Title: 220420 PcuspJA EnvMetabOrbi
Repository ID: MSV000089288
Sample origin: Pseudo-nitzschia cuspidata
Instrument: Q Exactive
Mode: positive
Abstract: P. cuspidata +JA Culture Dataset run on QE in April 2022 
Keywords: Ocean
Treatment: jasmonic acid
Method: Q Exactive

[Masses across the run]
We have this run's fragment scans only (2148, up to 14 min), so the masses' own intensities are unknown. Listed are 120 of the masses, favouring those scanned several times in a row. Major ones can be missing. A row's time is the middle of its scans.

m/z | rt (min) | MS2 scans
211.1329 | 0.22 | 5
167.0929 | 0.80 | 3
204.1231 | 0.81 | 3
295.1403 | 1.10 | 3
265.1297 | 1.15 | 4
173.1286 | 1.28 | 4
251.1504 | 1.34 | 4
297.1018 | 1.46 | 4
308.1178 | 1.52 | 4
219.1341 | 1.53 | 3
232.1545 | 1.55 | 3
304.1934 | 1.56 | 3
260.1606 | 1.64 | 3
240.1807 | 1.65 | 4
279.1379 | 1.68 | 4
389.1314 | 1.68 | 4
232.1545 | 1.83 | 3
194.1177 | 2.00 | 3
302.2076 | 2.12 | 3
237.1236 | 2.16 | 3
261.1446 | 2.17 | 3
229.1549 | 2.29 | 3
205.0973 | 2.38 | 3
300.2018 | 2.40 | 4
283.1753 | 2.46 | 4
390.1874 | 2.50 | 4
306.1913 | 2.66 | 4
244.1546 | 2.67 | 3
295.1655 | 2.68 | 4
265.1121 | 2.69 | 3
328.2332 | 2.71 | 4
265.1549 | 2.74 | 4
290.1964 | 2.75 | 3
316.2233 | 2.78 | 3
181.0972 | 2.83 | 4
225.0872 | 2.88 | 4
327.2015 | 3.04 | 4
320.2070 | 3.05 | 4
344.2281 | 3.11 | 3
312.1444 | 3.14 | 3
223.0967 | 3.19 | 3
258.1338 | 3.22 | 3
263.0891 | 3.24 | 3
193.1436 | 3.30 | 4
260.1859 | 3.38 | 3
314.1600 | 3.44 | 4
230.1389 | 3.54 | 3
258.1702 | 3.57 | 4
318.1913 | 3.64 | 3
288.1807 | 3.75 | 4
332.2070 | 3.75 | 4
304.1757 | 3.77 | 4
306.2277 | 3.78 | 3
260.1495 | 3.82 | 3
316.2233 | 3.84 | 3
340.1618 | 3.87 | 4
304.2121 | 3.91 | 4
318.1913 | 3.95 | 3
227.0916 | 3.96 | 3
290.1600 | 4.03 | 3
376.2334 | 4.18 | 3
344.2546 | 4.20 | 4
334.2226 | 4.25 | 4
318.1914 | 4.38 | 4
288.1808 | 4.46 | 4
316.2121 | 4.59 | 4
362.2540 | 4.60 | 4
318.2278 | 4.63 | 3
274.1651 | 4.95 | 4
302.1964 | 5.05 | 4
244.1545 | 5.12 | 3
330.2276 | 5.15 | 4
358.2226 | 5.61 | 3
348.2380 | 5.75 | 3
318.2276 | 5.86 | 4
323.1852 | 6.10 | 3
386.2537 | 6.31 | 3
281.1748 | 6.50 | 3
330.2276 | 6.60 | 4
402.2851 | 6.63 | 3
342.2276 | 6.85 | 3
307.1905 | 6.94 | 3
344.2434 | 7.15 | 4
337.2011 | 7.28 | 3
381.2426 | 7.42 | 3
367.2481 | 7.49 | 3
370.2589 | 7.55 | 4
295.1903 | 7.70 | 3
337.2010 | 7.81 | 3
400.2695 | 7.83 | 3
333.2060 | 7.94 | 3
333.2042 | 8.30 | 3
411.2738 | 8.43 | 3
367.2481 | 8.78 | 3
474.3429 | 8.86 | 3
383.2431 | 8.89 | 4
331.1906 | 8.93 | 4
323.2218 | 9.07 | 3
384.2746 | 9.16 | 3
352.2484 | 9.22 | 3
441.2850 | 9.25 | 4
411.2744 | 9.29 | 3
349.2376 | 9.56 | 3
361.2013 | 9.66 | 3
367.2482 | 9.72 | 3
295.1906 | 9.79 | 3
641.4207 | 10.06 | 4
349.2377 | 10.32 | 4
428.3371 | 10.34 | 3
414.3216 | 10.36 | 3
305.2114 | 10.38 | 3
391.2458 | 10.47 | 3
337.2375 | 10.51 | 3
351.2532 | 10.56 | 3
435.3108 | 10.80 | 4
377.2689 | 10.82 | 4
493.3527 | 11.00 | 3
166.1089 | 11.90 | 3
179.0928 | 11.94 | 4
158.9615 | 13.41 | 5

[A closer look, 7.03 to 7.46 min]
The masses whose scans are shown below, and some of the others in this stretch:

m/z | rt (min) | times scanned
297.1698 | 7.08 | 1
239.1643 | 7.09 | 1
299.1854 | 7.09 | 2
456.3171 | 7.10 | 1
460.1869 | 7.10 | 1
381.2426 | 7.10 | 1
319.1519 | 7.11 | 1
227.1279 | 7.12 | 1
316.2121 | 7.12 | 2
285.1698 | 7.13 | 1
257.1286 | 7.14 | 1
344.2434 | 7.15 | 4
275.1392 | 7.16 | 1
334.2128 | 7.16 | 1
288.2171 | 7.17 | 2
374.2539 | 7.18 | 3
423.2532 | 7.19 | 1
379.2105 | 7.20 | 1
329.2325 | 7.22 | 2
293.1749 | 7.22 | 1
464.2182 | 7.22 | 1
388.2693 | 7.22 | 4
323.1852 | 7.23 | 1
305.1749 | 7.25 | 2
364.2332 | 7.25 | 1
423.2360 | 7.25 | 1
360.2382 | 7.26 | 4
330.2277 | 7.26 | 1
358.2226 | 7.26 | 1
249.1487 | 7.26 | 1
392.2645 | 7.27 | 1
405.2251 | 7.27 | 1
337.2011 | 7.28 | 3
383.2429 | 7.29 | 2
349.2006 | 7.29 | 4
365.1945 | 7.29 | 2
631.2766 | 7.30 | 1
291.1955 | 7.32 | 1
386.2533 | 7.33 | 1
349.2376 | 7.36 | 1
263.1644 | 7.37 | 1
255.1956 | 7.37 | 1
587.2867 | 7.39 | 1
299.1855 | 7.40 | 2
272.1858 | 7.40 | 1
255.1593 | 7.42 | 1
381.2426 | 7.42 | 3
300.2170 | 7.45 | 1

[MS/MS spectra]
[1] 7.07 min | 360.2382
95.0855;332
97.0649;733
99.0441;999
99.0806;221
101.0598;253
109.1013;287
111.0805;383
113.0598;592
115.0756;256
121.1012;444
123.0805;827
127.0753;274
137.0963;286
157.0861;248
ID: Likely formula C18H30O6 ([M+NH4]+, ion C18H34NO6+). Confidence 0.88.
Peak assignments: 157.0861: C8H13O3+; 127.0753: C7H11O2+; 115.0756: C6H11O2+; 113.0598: C6H9O2+; 111.0805: C7H11O+; 109.1013: C8H13+; 101.0598: C5H9O2+; 99.0806: C6H11O+; 99.0441: C5H7O2+; 97.0649: C6H9O+; 95.0855: C7H11+

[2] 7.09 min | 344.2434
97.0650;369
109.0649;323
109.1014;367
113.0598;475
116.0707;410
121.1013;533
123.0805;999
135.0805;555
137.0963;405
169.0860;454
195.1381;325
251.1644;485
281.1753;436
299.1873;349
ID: Composition C18H34NO5+; not identified further. Confidence 0.99.
Peak assignments: 281.1753: C16H25O4+; 251.1644: C15H23O3+; 195.1381: C12H19O2+; 169.0860: C9H13O3+; 135.0805: C9H11O+; 113.0598: C6H9O2+; 109.1014: C8H13+; 109.0649: C7H9O+; 97.0650: C6H9O+

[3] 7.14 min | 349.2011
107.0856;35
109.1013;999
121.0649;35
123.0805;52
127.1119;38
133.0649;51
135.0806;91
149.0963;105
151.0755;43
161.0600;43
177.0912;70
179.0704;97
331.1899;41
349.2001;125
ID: Likely formula C20H28O5 ([M+H]+, ion C20H29O5+). Confidence 0.76.
Peak assignments: 349.2001: precursor; 331.1899: C20H27O4+ (loss of H2O); 179.0704: C10H11O3+; 177.0912: C11H13O2+; 161.0600: C10H9O2+; 151.0755: C9H11O2+; 149.0963: C10H13O+; 135.0806: C9H11O+; 133.0649: C9H9O+; 109.1013: C8H13+

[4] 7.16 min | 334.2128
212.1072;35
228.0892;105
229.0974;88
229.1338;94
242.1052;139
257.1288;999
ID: Tentative composition C18H28N3O3+. Confidence 0.80.
Peak assignments: 257.1288: C15H17N2O2+; 229.1338: C14H17N2O+

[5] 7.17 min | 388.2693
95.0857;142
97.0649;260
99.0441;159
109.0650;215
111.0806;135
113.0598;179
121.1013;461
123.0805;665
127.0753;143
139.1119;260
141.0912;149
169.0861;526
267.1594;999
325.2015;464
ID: Likely formula C20H34O6 ([M+NH4]+, ion C20H38NO6+). A better scan would help confirm this. Confidence 0.82.
Peak assignments: 325.2015: C18H29O5+; 169.0861: C9H13O3+; 141.0912: C8H13O2+; 139.1119: C9H15O+; 127.0753: C7H11O2+; 113.0598: C6H9O2+; 111.0806: C7H11O+; 109.0650: C7H9O+; 99.0441: C5H7O2+; 97.0649: C6H9O+; 95.0857: C7H11+

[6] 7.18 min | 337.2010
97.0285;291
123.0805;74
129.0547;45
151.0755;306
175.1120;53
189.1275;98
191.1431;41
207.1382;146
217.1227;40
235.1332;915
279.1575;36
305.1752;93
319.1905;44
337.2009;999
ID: Likely formula C19H28O5 ([M+H]+, ion C19H29O5+). Confidence 0.82.
Peak assignments: 337.2009: precursor; 319.1905: C19H27O4+ (loss of H2O); 305.1752: C18H25O4+ (loss of CH4O); 235.1332: C14H19O3+; 217.1227: C14H17O2+; 207.1382: C13H19O2+; 191.1431: C13H19O+; 189.1275: C13H17O+; 175.1120: C12H15O+; 151.0755: C9H11O2+; 129.0547: C6H9O3+; 97.0285: C5H5O2+

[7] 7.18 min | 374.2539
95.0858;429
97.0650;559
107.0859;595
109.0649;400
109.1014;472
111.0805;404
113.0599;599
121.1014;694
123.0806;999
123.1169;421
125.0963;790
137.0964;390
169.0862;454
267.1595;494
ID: Likely formula C19H32O6 ([M+NH4]+, ion C19H36NO6+). Confidence 0.96.
Peak assignments: 169.0862: C9H13O3+; 125.0963: C8H13O+; 123.1169: C9H15+; 113.0599: C6H9O2+; 111.0805: C7H11O+; 109.1014: C8H13+; 109.0649: C7H9O+; 107.0859: C8H11+; 97.0650: C6H9O+; 95.0858: C7H11+

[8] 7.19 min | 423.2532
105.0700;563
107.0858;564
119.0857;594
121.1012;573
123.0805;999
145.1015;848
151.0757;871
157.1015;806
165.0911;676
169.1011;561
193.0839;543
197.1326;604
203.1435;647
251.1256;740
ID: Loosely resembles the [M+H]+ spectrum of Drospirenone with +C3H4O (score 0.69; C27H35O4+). Candidate ion formulas, none certain: C27H35O4+ 0.86. If C27H35O4+: assigned ions: 203.1435 C14H19O+, 197.1326 C15H17+, 169.1011 C13H13+, 165.0911 C10H13O2+, 157.1015 C12H13+, 151.0757 C9H11O2+, 145.1015 C11H13+, 119.0857 C9H11+, 107.0858 C8H11+, 105.0700 C8H9+.

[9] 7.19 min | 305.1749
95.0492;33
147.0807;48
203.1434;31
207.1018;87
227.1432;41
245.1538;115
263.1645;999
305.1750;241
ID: Composition C18H25O4+; not identified further. Confidence 1.00.
Peak assignments: 305.1750: precursor; 263.1645: C16H23O3+ (loss of C2H2O); 245.1538: C16H21O2+ (loss of C2H4O2); 227.1432: C16H19O+ (loss of C2H6O3); 207.1018: C12H15O3+ (loss of C6H10O); 147.0807: C10H11O+

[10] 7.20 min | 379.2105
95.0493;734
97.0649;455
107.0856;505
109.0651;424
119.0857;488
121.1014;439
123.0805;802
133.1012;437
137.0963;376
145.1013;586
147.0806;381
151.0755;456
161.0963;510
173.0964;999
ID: Likely formula C19H32O6 ([M+Na]+, ion C19H32NaO6+). Another ion of the same compound would help confirm this. Confidence 0.83.
Peak assignments: 173.0964: C12H13O+; 161.0963: C11H13O+; 151.0755: C9H11O2+; 147.0806: C10H11O+; 145.1013: C11H13+; 119.0857: C9H11+; 109.0651: C7H9O+; 107.0856: C8H11+; 97.0649: C6H9O+; 95.0493: C6H7O+

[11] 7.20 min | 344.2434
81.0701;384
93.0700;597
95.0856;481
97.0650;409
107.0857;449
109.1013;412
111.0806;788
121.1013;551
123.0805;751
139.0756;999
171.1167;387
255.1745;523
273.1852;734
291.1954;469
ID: Composition C18H34NO5+; not identified further. Confidence 1.00.
Peak assignments: 291.1954: C18H27O3+ (loss of 2 H2O + NH3); 273.1852: C18H25O2+; 255.1745: C18H23O+; 171.1167: C13H15+; 139.0756: C8H11O2+; 111.0806: C7H11O+; 109.1013: C8H13+; 107.0857: C8H11+; 97.0650: C6H9O+; 95.0856: C7H11+; 93.0700: C7H9+; 81.0701: C6H9+

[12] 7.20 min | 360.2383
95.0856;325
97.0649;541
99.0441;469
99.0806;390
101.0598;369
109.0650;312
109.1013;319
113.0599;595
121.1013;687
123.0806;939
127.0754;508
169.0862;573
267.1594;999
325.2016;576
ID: Composition C18H34NO6+; not identified further. Confidence 1.00.
Peak assignments: 325.2016: C18H29O5+ (loss of H2O + NH3); 267.1594: C15H23O4+; 169.0862: C9H13O3+; 127.0754: C7H11O2+; 113.0599: C6H9O2+; 109.1013: C8H13+; 109.0650: C7H9O+; 101.0598: C5H9O2+; 99.0806: C6H11O+; 99.0441: C5H7O2+; 97.0649: C6H9O+; 95.0856: C7H11+

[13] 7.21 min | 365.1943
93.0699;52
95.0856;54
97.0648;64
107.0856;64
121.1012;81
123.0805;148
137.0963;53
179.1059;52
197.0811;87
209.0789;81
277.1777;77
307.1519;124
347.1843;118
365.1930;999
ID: Tentative composition C18H30NaO6+. A better scan would help confirm this. Confidence 0.63.
Peak assignments: 365.1930: precursor; 347.1843: C18H28NaO5+ (loss of H2O); 307.1519: C15H24NaO5+ (loss of C3H6O); 277.1777: C15H26NaO3+ (loss of C3H4O3); 209.0789: C9H14NaO4+; 197.0811: C10H13O4+; 179.1059: C11H15O2+; 107.0856: C8H11+; 97.0648: C6H9O+; 95.0856: C7H11+; 93.0699: C7H9+

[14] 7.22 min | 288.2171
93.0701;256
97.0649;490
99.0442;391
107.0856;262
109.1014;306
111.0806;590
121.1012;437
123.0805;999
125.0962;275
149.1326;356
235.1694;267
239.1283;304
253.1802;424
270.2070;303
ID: Tentative composition C15H30NO4+. Confidence 0.80.
Peak assignments: 270.2070: C15H28NO3+ (loss of H2O); 253.1802: C15H25O3+ (loss of H2O + NH3); 235.1694: C15H23O2+ (loss of 2 H2O + NH3); 149.1326: C11H17+; 125.0962: C8H13O+; 111.0806: C7H11O+; 109.1014: C8H13+; 107.0856: C8H11+; 99.0442: C5H7O2+; 97.0649: C6H9O+; 93.0701: C7H9+

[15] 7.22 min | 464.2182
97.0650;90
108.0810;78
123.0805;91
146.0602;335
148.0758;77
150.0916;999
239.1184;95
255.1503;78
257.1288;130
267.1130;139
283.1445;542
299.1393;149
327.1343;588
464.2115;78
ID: Composition C26H30N3O5+; not identified further. Confidence 0.98. Likely class: Tetrapyrroles and derivatives.
Peak assignments: 327.1343: C18H19N2O4+; 299.1393: C17H19N2O3+; 283.1445: C17H19N2O2+; 267.1130: C16H15N2O2+; 257.1288: C15H17N2O2+; 255.1503: C16H19N2O+; 239.1184: C15H15N2O+; 150.0916: C9H12NO+; 148.0758: C9H10NO+; 146.0602: C9H8NO+; 108.0810: C7H10N+; 97.0650: C6H9O+

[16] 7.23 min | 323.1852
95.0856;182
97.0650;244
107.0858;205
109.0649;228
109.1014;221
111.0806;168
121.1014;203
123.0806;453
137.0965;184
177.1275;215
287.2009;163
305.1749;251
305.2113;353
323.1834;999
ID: Precursor loses H2O to 305.1749, C6H10O4 to 177.1275. Small ions: 111.0806 C7H11O+, 109.1014 C8H13+, 109.0649 C7H9O+, 107.0858 C8H11+, 97.0650 C6H9O+, 95.0856 C7H11+.

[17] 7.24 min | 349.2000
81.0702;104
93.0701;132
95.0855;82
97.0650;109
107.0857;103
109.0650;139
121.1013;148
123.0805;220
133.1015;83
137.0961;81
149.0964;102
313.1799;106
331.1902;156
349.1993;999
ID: Tentative composition C20H29O5+. A better scan would help confirm this. Confidence 0.84.
Peak assignments: 349.1993: precursor; 331.1902: C20H27O4+ (loss of H2O); 313.1799: C20H25O3+ (loss of 2 H2O); 149.0964: C10H13O+; 109.0650: C7H9O+; 107.0857: C8H11+; 97.0650: C6H9O+; 95.0855: C7H11+; 93.0701: C7H9+; 81.0702: C6H9+

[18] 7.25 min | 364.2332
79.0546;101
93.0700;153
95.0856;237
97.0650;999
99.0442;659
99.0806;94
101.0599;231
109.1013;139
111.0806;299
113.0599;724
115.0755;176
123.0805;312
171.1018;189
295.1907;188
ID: Likely formula C17H30O7 ([M+NH4]+, ion C17H34NO7+). Confidence 0.99.
Peak assignments: 171.1018: C9H15O3+; 115.0755: C6H11O2+; 113.0599: C6H9O2+; 111.0806: C7H11O+; 109.1013: C8H13+; 101.0599: C5H9O2+; 99.0806: C6H11O+; 99.0442: C5H7O2+; 97.0650: C6H9O+; 95.0856: C7H11+; 93.0700: C7H9+; 79.0546: C6H7+

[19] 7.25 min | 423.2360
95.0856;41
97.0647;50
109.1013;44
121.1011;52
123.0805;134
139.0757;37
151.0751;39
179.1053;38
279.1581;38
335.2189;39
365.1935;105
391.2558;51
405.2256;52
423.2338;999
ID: Tentative composition C21H36NaO7+. Confidence 0.65.
Peak assignments: 423.2338: precursor; 405.2256: C21H34NaO6+ (loss of H2O); 365.1935: C18H30NaO6+ (loss of C3H6O); 335.2189: C18H32NaO4+ (loss of C3H4O3); 179.1053: C9H16NaO2+; 151.0751: C9H11O2+; 139.0757: C8H11O2+; 109.1013: C8H13+; 97.0647: C6H9O+; 95.0856: C7H11+

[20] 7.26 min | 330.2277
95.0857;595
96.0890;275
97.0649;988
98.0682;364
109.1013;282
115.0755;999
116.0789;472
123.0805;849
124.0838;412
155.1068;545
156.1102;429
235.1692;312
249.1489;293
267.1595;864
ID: Likely formula C17H28O5 ([M+NH4]+, ion C17H32NO5+). Confidence 0.97.
Peak assignments: 267.1595: C15H23O4+; 249.1489: C15H21O3+; 235.1692: C15H23O2+; 155.1068: C9H15O2+; 115.0755: C6H11O2+; 109.1013: C8H13+; 97.0649: C6H9O+; 95.0857: C7H11+

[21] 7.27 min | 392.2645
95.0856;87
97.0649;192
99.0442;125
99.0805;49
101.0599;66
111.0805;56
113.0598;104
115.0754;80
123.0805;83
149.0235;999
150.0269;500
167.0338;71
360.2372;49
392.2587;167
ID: Composition C19H38NO7+; not identified further. Another ion of the same compound would help confirm this. Confidence 0.93.
Peak assignments: 167.0338: C8H7O4+; 149.0235: C8H5O3+; 115.0754: C6H11O2+; 113.0598: C6H9O2+; 111.0805: C7H11O+; 101.0599: C5H9O2+; 99.0805: C6H11O+; 99.0442: C5H7O2+; 97.0649: C6H9O+; 95.0856: C7H11+

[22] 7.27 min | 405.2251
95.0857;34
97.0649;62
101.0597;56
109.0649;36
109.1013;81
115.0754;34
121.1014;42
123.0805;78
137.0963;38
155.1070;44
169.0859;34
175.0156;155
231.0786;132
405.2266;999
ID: Likely formula C21H34O6 ([M+Na]+, ion C21H34NaO6+). Another ion of the same compound would help confirm this. Confidence 0.72.
Peak assignments: 405.2266: precursor; 169.0859: C9H13O3+; 155.1070: C9H15O2+; 115.0754: C6H11O2+; 109.1013: C8H13+; 109.0649: C7H9O+; 101.0597: C5H9O2+; 97.0649: C6H9O+; 95.0857: C7H11+

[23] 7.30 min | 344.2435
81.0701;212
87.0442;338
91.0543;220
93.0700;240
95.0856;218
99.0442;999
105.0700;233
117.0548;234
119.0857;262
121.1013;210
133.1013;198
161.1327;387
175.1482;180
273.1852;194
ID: Likely formula C18H30O5 ([M+NH4]+, ion C18H34NO5+). Confidence 0.99.
Peak assignments: 273.1852: C18H25O2+; 175.1482: C13H19+; 161.1327: C12H17+; 119.0857: C9H11+; 117.0548: C5H9O3+; 105.0700: C8H9+; 99.0442: C5H7O2+; 95.0856: C7H11+; 93.0700: C7H9+; 91.0543: C7H7+; 87.0442: C4H7O2+; 81.0701: C6H9+

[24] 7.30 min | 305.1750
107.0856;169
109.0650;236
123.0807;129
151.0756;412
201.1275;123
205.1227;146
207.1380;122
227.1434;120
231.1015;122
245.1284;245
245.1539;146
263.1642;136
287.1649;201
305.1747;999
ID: Composition C18H25O4+; not identified further. Confidence 0.99.
Peak assignments: 305.1747: precursor; 287.1649: C18H23O3+ (loss of H2O); 263.1642: C16H23O3+ (loss of C2H2O); 245.1539: C16H21O2+ (loss of C2H4O2); 231.1015: C14H15O3+ (loss of C4H10O); 227.1434: C16H19O+ (loss of C2H6O3); 207.1380: C13H19O2+ (loss of C5H6O2); 205.1227: C13H17O2+; 201.1275: C14H17O+; 151.0756: C9H11O2+; 109.0650: C7H9O+; 107.0856: C8H11+

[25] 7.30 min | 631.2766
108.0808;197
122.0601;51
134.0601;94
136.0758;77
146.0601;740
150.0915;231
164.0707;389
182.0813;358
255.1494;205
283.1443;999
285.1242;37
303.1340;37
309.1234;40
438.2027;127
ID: Likely formula C34H38N4O8 ([M+H]+, ion C34H39N4O8+). Confidence 0.99. Likely class: Tetrapyrroles and derivatives.
Ranked candidates for C34H38N4O8 [M+H]+: 0.13 Brassica napus non-fluorescent chlorophyll catabolite 3, C=CC1=C(C)C(Cc2[nH]c(C3c4[nH]c(Cc5[nH]c(C=O)c(C)c5CCO)c(C)c4C(=O)C3C(=O)O)c(CCC(=O)O)c2C)NC1=O; 0.11 CCc1c(Cc2[nH]c3c(c2C)C(=O)C(C(=O)O)C3c2[nH]c(CC3NC(=O)C(C4CO4)=C3C)c(C)c2CCC(=O)O)[nH]c(C=O)c1C (in silico); 0.76 not listed
Peak assignments: 438.2027: C24H28N3O5+; 283.1443: C17H19N2O2+; 255.1494: C16H19N2O+; 182.0813: C9H12NO3+; 164.0707: C9H10NO2+; 150.0915: C9H12NO+; 146.0601: C9H8NO+; 136.0758: C8H10NO+; 134.0601: C8H8NO+; 122.0601: C7H8NO+; 108.0808: C7H10N+

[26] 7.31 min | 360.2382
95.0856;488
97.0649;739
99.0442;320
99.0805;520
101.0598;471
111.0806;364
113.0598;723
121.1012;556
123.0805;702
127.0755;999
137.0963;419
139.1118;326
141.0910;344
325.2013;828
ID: Composition C18H34NO6+; not identified further. Confidence 0.99.
Peak assignments: 325.2013: C18H29O5+ (loss of H2O + NH3); 141.0910: C8H13O2+; 139.1118: C9H15O+; 127.0755: C7H11O2+; 113.0598: C6H9O2+; 111.0806: C7H11O+; 101.0598: C5H9O2+; 99.0805: C6H11O+; 99.0442: C5H7O2+; 97.0649: C6H9O+; 95.0856: C7H11+

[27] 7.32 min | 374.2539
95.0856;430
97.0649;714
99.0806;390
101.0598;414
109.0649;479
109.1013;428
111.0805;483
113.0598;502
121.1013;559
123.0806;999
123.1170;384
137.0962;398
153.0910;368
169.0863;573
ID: Likely formula C19H32O6 ([M+NH4]+, ion C19H36NO6+). Confidence 0.90.
Peak assignments: 169.0863: C9H13O3+; 153.0910: C9H13O2+; 123.1170: C9H15+; 113.0598: C6H9O2+; 111.0805: C7H11O+; 109.1013: C8H13+; 109.0649: C7H9O+; 101.0598: C5H9O2+; 99.0806: C6H11O+; 97.0649: C6H9O+; 95.0856: C7H11+

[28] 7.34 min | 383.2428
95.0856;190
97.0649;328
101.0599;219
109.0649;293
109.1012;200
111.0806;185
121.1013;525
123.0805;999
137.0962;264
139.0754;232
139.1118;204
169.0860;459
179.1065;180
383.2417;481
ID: Appears at about the same time as scan 22, and the two masses fit one molecule, C21H34O6, as [M+Na]+ there and [M+H]+ here. The ion is then C21H35O6+.
Peak assignments: 383.2417: precursor; 179.1065: C11H15O2+; 169.0860: C9H13O3+; 139.1118: C9H15O+; 139.0754: C8H11O2+; 111.0806: C7H11O+; 109.1012: C8H13+; 109.0649: C7H9O+; 101.0599: C5H9O2+; 97.0649: C6H9O+; 95.0856: C7H11+

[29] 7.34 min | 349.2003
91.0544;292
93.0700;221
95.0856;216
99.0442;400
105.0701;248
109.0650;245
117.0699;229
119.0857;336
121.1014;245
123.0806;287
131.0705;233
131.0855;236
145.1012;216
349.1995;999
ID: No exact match. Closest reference: 7-ethenyl-1,4a,7-trimethyl-6-oxo-2,3,4,8,8a,9,10,10a-octahydrophenanthrene-1-carboxylic acid, C=CC1(C)CC2CCC3C(C)(C(=O)O)CCCC3(C)C2=CC1=O ([M+H]+ 317.2111), shifted by +31.9898 (+O2). Formula C20H28O5, [M+H]+. Reads as two more oxygens. Treat the relationship as a lead only.
Peak assignments: 349.1995: precursor; 145.1012: C11H13+; 131.0855: C10H11+; 119.0857: C9H11+; 117.0699: C9H9+; 109.0650: C7H9O+; 105.0701: C8H9+; 99.0442: C5H7O2+; 95.0856: C7H11+; 93.0700: C7H9+; 91.0544: C7H7+

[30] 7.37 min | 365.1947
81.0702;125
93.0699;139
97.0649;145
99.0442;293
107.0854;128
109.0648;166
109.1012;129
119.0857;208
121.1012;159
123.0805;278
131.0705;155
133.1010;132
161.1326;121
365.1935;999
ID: Likely formula C18H30O6 ([M+Na]+, ion C18H30NaO6+). Confidence 0.75.
Peak assignments: 365.1935: precursor; 161.1326: C12H17+; 131.0705: C6H11O3+; 119.0857: C9H11+; 109.1012: C8H13+; 109.0648: C7H9O+; 107.0854: C8H11+; 99.0442: C5H7O2+; 97.0649: C6H9O+; 93.0699: C7H9+; 81.0702: C6H9+

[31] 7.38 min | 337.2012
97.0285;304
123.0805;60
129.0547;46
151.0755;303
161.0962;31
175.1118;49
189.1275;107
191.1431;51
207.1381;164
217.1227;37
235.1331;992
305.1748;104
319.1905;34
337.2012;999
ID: Likely formula C19H28O5 ([M+H]+, ion C19H29O5+). Confidence 0.83.
Peak assignments: 337.2012: precursor; 305.1748: C18H25O4+ (loss of CH4O); 235.1331: C14H19O3+; 207.1381: C13H19O2+; 191.1431: C13H19O+; 189.1275: C13H17O+; 175.1118: C12H15O+; 151.0755: C9H11O2+; 129.0547: C6H9O3+; 97.0285: C5H5O2+

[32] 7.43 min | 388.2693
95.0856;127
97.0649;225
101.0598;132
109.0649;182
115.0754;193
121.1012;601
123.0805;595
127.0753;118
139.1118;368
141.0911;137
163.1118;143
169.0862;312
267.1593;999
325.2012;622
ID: Likely formula C20H34O6 ([M+NH4]+, ion C20H38NO6+). A better scan would help confirm this. Confidence 0.81.
Peak assignments: 325.2012: C18H29O5+; 169.0862: C9H13O3+; 163.1118: C11H15O+; 141.0911: C8H13O2+; 139.1118: C9H15O+; 127.0753: C7H11O2+; 115.0754: C6H11O2+; 109.0649: C7H9O+; 101.0598: C5H9O2+; 97.0649: C6H9O+; 95.0856: C7H11+

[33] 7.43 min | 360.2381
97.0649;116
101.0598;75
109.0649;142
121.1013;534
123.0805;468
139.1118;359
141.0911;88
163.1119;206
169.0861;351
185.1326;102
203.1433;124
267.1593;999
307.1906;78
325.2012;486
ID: Likely formula C18H30O6 ([M+NH4]+, ion C18H34NO6+). Confidence 0.99.
Peak assignments: 325.2012: C18H29O5+ (loss of H2O + NH3); 307.1906: C18H27O4+ (loss of 2 H2O + NH3); 267.1593: C15H23O4+; 185.1326: C14H17+; 169.0861: C9H13O3+; 163.1119: C11H15O+; 141.0911: C8H13O2+; 139.1118: C9H15O+; 109.0649: C7H9O+; 101.0598: C5H9O2+; 97.0649: C6H9O+

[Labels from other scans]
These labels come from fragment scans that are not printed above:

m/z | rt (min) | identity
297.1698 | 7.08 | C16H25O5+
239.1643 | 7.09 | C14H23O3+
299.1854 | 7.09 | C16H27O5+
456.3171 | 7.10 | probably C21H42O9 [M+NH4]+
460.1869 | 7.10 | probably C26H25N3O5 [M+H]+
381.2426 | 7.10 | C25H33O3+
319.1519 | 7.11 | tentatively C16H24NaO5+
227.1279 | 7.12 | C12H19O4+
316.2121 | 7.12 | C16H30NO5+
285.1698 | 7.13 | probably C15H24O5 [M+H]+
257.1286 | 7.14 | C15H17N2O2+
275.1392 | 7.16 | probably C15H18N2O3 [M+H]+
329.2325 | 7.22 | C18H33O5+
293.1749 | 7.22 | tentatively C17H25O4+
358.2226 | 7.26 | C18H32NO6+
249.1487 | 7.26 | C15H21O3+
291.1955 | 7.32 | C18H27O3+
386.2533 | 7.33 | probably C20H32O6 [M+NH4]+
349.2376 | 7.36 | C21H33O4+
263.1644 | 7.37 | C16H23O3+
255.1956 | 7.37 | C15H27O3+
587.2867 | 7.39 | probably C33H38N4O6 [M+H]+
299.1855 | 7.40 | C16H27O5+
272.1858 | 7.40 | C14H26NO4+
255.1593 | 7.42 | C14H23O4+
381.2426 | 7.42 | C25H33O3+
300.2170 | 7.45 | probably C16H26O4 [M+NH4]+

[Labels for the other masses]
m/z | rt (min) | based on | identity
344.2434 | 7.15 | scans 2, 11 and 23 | probably C18H30O5 [M+NH4]+
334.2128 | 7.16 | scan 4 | tentatively C18H28N3O3+
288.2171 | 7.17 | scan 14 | tentatively C15H30NO4+
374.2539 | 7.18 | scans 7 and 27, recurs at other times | probably C19H32O6 [M+NH4]+ (perhaps background, or a peak's tail)
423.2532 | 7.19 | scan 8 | unassigned
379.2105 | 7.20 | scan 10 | probably C19H32O6 [M+Na]+
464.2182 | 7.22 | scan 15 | C26H30N3O5+
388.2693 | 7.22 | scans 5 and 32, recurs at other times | probably C20H34O6 [M+NH4]+ (perhaps background, or a peak's tail)
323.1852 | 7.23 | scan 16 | unassigned
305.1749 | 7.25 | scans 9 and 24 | C18H25O4+
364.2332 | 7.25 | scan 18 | probably C17H30O7 [M+NH4]+
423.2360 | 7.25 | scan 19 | tentatively C21H36NaO7+
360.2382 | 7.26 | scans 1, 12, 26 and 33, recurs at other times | probably C18H30O6 [M+NH4]+ (perhaps background, or a peak's tail)
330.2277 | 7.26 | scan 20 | probably C17H28O5 [M+NH4]+
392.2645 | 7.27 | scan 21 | probably C19H38NO7+
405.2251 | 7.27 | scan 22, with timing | probably [M+Na]+ of the molecule that gives 383.2429 (C21H34O6)
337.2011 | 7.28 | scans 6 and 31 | probably C19H28O5 [M+H]+
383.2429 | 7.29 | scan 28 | probably C21H34O6 [M+H]+
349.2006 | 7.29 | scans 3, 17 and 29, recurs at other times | probably C20H28O5 [M+H]+ (perhaps background, or a peak's tail)
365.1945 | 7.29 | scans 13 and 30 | probably C18H30O6 [M+Na]+
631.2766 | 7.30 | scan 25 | probably C34H38N4O8 [M+H]+

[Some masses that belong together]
- At 7.29 min, 2 masses probably come from one molecule, C21H34O6: 383.2429 [M+H]+ and 405.2251 [M+Na]+.